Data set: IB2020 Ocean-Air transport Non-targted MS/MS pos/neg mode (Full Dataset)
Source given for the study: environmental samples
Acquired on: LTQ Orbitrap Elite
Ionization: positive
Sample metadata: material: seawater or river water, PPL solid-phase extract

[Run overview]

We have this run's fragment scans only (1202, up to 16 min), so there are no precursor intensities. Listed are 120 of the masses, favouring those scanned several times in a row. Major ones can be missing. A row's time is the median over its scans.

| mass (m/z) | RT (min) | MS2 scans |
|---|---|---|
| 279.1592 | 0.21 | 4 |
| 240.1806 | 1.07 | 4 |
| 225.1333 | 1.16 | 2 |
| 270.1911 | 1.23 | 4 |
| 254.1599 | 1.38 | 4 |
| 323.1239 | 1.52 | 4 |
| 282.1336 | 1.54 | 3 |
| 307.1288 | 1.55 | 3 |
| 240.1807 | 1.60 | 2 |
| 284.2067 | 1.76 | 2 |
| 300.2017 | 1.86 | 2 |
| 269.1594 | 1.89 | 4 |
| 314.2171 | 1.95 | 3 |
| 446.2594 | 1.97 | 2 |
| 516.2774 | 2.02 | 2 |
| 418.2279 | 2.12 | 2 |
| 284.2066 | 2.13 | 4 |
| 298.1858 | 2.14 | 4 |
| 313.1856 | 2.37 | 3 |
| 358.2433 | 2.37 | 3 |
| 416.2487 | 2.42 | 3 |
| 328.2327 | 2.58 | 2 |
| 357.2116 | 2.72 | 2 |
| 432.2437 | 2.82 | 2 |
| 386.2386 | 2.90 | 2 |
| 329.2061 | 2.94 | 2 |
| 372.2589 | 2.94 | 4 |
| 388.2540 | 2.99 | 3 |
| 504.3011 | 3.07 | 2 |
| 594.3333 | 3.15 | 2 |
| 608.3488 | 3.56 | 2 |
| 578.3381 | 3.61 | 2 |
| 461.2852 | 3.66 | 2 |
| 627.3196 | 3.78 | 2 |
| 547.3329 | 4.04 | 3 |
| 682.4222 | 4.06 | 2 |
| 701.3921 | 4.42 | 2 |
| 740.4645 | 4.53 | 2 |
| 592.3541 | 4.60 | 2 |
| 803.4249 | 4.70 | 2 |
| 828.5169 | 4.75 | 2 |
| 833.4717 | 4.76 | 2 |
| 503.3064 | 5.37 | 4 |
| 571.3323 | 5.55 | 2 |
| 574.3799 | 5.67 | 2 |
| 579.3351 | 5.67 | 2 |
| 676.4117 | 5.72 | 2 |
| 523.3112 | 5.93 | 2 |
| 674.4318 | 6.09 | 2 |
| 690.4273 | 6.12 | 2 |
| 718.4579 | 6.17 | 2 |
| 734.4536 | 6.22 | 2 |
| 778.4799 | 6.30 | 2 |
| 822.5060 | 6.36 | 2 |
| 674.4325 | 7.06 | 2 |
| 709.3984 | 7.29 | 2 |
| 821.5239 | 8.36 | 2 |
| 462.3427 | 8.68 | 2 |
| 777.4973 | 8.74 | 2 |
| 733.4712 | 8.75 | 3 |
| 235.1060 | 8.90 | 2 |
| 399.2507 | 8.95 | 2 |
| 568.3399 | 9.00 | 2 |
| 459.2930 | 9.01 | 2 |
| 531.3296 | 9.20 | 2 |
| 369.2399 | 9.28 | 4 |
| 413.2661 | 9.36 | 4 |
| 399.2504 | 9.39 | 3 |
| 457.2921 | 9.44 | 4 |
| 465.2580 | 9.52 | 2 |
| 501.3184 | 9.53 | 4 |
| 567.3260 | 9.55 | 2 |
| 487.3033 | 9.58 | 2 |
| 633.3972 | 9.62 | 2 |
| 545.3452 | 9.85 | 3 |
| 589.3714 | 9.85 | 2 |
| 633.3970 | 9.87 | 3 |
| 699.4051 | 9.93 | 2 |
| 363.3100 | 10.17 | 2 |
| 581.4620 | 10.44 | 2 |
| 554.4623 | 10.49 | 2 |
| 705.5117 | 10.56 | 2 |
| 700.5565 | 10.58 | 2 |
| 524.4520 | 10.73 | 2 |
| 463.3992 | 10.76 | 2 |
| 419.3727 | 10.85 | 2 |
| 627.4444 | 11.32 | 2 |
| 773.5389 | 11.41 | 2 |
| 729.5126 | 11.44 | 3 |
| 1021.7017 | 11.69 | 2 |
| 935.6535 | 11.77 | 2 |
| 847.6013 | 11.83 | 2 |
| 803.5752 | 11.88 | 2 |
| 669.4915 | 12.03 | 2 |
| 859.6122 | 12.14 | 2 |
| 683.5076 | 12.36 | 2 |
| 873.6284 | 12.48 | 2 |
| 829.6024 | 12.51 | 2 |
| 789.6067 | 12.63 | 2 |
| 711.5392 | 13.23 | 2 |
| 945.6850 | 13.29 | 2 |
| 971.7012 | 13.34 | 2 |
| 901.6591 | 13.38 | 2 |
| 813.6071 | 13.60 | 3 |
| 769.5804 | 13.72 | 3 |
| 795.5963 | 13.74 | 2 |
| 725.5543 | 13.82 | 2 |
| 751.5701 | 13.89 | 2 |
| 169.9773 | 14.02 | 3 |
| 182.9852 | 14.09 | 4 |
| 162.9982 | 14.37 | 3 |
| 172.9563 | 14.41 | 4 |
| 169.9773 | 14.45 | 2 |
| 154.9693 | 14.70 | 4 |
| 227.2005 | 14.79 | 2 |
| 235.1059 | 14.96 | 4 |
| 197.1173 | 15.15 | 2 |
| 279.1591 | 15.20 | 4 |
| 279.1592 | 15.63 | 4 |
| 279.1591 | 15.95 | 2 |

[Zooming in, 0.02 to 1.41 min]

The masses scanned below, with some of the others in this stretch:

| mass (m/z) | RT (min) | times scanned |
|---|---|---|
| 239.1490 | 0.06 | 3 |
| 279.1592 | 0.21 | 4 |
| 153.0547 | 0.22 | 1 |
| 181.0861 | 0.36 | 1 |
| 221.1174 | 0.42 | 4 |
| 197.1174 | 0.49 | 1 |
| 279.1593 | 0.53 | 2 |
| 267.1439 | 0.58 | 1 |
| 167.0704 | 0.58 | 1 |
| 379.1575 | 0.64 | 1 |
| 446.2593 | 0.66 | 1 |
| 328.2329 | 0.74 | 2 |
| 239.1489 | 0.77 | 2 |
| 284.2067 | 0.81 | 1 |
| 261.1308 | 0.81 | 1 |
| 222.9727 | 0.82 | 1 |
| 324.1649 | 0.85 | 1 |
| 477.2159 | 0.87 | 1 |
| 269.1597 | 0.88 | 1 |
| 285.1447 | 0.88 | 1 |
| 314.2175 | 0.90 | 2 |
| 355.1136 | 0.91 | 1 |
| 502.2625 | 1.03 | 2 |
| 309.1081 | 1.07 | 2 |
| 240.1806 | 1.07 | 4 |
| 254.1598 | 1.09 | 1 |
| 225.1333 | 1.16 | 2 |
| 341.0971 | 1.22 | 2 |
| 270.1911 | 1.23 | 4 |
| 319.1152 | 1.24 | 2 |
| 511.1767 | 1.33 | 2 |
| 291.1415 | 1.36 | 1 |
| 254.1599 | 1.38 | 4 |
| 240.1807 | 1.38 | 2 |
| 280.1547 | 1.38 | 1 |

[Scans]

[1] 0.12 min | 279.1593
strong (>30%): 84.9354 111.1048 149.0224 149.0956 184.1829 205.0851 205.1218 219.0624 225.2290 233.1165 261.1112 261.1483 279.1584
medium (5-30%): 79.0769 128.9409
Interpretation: Ion C16H23O4+, likely [M+H]+ of C16H22O4; structure open.

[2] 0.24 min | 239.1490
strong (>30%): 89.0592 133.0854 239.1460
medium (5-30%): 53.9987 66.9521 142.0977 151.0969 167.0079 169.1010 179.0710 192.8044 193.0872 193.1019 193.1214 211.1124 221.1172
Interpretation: Likely pentaethylene glycol, OCCOCCOCCOCCOCCO (C10H22O6, [M+H]+). This scan alone may not settle the call. Confidence 0.83.
Peak assignments:
89.0592 C4H9O2+
239.1460 C10H23O6+ precursor
Structure candidates for C10H22O6 [M+H]+, most likely first:
pentaethylene glycol, OCCOCCOCCOCCOCCO 0.83
something else 0.17

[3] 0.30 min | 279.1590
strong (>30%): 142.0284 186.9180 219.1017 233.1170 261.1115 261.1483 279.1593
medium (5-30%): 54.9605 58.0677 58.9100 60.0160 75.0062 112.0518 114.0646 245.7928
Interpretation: Best ion formula, uncertain: C16H23O4+.

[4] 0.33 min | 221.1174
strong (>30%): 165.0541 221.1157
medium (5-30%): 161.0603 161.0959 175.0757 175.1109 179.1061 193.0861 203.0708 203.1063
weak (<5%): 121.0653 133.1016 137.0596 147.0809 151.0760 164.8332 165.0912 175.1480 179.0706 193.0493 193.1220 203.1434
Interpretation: Ion C13H17O3+, likely [M+H]+ of C13H16O3; structure open. This scan alone may not settle the call. Confidence 0.71.
Peak assignments:
137.0596 C8H9O2+ loss of C5H8O
161.0959 C11H13O+ loss of C2H4O2
165.0541 C9H9O3+ loss of C4H8
165.0912 C10H13O2+ loss of C3H4O
175.1109 C12H15O+ loss of CH2O2
179.1061 C11H15O2+ loss of C2H2O
193.1220 C12H17O2+ loss of CO
203.1063 C13H15O2+ loss of H2O
221.1157 C13H17O3+ precursor

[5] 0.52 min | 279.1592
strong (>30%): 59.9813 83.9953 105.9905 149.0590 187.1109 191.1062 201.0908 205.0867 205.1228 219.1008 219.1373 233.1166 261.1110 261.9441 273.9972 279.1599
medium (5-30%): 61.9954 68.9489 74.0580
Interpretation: The ion is C16H23O4+.

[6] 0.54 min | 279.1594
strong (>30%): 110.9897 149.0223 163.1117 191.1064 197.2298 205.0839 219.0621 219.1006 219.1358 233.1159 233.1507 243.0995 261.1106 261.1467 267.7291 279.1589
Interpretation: The ion is C16H23O4+. This scan alone may not settle the call.

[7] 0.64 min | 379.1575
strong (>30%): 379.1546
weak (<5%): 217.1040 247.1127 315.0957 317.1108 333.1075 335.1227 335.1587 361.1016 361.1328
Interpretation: Best ion formula, uncertain: C14H28NaO10+.

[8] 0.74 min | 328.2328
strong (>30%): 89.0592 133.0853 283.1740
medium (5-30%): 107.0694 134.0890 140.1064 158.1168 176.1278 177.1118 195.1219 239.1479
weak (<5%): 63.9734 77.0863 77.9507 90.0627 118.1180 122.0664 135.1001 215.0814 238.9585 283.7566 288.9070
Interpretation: Best ion formula, uncertain: C14H34NO7+. Confidence 0.90.
Peak assignments:
89.0592 C4H9O2+
107.0694 C4H11O3+
158.1168 C8H16NO2+
176.1278 C8H18NO3+
177.1118 C8H17O4+
195.1219 C8H19O5+
239.1479 C10H23O6+ loss of C4H11NO
283.1740 C12H27O7+ loss of C2H7N

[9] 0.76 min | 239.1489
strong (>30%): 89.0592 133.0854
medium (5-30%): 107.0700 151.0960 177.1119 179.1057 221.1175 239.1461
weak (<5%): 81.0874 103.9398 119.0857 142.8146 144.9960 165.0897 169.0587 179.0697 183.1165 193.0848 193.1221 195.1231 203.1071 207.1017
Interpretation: [M+H]+ of C10H22O6; best candidate, uncertain: pentaethylene glycol, OCCOCCOCCOCCOCCO. Confidence 0.60. Likely class: Organooxygen compounds.
Peak assignments:
89.0592 C4H9O2+
107.0700 C4H11O3+
151.0960 C6H15O4+ loss of C4H8O2
177.1119 C8H17O4+ loss of C2H6O2
239.1461 C10H23O6+ precursor
Structure candidates for C10H22O6 [M+H]+, most likely first:
pentaethylene glycol, OCCOCCOCCOCCOCCO 0.60
something else 0.40

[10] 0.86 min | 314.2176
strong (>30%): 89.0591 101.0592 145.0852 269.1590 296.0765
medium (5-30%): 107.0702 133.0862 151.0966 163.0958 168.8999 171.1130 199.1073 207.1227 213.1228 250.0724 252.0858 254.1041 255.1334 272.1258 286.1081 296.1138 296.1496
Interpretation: Ion C13H32NO7+, likely [M+NH4]+ of C13H28O7; structure open. This scan alone may not settle the call. Confidence 0.80.
Peak assignments:
89.0591 C4H9O2+
101.0592 C5H9O2+
107.0702 C4H11O3+
145.0852 C7H13O3+
151.0966 C6H15O4+
163.0958 C7H15O4+
269.1590 C11H25O7+ loss of C2H7N

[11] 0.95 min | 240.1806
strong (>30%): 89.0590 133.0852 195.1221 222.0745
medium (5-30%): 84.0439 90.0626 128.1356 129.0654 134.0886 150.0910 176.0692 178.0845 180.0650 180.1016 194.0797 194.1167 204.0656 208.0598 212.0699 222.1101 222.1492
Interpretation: Best ion formula, uncertain: C10H26NO5+.

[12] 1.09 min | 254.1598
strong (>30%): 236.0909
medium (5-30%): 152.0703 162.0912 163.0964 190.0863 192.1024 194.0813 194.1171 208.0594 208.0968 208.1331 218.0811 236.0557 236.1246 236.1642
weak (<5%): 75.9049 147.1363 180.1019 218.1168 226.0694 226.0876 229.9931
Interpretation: Best ion formula, uncertain: C11H20N5O2+. This scan alone may not settle the call.

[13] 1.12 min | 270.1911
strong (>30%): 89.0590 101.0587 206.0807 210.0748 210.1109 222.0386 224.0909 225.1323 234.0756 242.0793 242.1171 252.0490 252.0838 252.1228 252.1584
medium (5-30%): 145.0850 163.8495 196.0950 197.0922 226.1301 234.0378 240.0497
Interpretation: Neutral losses: C2H7N to 225.1323. Formula: undetermined. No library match.

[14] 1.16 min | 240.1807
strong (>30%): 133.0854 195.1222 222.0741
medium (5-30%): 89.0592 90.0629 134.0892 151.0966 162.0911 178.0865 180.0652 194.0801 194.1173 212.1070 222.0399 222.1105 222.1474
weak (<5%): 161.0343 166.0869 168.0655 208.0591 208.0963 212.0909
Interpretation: [M+NH4]+ of C10H22O5; best candidate, uncertain: 3,6,9,12-Tetraoxatetradecan-1-ol, CCOCCOCCOCCOCCO. Confidence 0.61.
Peak assignments:
89.0592 C4H9O2+
151.0966 C6H15O4+ loss of C4H11NO
195.1222 C8H19O5+ loss of C2H7N
Structure candidates for C10H22O5 [M+NH4]+, most likely first:
3,6,9,12-Tetraoxatetradecan-1-ol, CCOCCOCCOCCOCCO 0.61
something else 0.39

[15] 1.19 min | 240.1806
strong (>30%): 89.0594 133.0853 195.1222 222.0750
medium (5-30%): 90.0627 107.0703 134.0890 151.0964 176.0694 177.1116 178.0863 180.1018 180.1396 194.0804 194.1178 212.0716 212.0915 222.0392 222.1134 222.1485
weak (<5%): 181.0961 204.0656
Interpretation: [M+NH4]+ of C10H22O5; best candidate, uncertain: 3,6,9,12-Tetraoxatetradecan-1-ol, CCOCCOCCOCCOCCO.

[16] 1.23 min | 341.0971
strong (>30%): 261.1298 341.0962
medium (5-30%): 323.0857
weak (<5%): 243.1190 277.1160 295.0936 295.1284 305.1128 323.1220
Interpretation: Best ion formula, uncertain: C10H23NaO9P+. Confidence 0.68.
Peak assignments:
243.1190 C10H20NaO5+ loss of H3PO4
261.1298 C10H22NaO6+ loss of HPO3
323.0857 C10H21NaO8P+ loss of H2O
341.0962 C10H23NaO9P+ precursor
Structure candidates for C10H23O9P [M+Na]+, most likely first:
O=P(O)(O)OCCOCCOCCOCCOCCO (in silico) 0.10
something else 0.90

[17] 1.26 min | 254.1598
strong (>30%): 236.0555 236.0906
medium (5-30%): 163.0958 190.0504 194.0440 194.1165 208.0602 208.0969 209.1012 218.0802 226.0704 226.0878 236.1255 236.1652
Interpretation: Best ion formula, uncertain: C11H20N5O2+. This scan alone may not settle the call.

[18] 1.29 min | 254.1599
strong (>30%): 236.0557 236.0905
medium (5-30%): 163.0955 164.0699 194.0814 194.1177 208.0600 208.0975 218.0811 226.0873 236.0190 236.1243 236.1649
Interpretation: Best ion formula, uncertain: C11H20N5O2+. This scan alone may not settle the call.

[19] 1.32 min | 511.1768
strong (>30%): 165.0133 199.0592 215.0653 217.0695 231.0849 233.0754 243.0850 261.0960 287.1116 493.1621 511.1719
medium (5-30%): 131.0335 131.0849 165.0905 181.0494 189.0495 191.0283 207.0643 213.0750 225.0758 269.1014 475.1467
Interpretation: Tentative formulas, best first: C19H31N2O14+, score 0.77. Under C19H31N2O14+: assigned ions: 493.1621 C19H29N2O13+, 287.1116 C13H19O7+, 269.1014 C13H17O6+, 261.0960 C11H17O7+, 243.0850 C11H15O6+, 233.0754 C8H13N2O6+, 231.0849 C10H15O6+, 217.0695 C9H13O6+, 215.0653 C8H11N2O5+, 213.0750 C10H13O5+, 207.0643 C11H11O4+, 199.0592 C9H11O5+, 191.0283 C5H7N2O6+, 189.0495 C6H9N2O5+, 181.0494 C9H9O4+, 165.0905 C10H13O2+, 165.0133 C3H5N2O6+, 131.0849 C10H11+, 131.0335 C5H7O4+. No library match.

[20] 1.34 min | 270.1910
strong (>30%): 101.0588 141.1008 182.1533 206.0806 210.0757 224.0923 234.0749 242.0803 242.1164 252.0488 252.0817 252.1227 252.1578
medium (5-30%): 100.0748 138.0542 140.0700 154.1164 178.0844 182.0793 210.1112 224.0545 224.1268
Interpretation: Formula: undetermined. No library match.

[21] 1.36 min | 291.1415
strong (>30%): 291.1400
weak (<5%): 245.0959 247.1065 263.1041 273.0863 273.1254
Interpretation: Best ion formula, uncertain: C11H24NaO7+. Another ion of the same compound would help confirm this.

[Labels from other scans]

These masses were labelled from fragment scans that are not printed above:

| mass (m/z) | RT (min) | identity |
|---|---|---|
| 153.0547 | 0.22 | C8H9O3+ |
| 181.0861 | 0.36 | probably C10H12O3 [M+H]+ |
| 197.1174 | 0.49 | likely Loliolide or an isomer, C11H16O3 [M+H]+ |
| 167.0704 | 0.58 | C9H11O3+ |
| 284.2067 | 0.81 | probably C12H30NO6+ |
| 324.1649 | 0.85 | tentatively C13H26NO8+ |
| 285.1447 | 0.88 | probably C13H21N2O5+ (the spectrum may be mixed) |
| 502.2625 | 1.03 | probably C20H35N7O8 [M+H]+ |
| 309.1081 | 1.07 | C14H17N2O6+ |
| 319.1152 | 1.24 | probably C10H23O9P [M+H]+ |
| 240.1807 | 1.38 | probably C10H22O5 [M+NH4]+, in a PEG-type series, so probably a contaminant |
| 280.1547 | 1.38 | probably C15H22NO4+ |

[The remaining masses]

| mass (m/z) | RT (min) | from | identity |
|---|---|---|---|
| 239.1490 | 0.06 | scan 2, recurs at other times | likely pentaethylene glycol, C10H22O6 [M+H]+, usually a lab contaminant (perhaps background, or a peak's tail) |
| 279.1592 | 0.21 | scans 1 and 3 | probably C16H22O4 [M+H]+ |
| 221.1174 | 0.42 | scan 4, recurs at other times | probably C13H16O3 [M+H]+ (perhaps background, or a peak's tail) |
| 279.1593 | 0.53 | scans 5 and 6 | probably C16H23O4+ |
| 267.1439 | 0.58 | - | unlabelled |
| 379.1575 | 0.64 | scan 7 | tentatively C14H28NaO10+ |
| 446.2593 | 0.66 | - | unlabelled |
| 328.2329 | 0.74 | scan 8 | tentatively C14H34NO7+ |
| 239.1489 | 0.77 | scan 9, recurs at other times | tentatively pentaethylene glycol, C10H22O6 [M+H]+, usually a lab contaminant (perhaps background, or a peak's tail) |
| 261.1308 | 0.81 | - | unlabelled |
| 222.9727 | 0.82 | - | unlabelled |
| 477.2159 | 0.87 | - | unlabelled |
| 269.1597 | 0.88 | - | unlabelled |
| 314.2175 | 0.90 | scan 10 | probably C13H28O7 [M+NH4]+ |
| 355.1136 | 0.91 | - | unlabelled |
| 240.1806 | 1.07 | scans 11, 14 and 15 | tentatively 3,6,9,12-Tetraoxatetradecan-1-ol, C10H22O5 [M+NH4]+, usually a lab contaminant |
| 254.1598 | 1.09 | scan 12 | tentatively C11H20N5O2+ |
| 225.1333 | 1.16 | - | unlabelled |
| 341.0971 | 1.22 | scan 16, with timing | probably [M+Na]+ of the molecule that gives 319.1152 (C10H23O9P) |
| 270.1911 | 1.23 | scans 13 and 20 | unlabelled |
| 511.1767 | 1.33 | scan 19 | unlabelled |
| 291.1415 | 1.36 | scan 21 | tentatively C11H24NaO7+ |
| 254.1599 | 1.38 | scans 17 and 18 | tentatively C11H20N5O2+ |

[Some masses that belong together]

- At 1.24 min, 2 masses probably come from one molecule, C10H23O9P: 319.1152 [M+H]+ and 341.0971 [M+Na]+.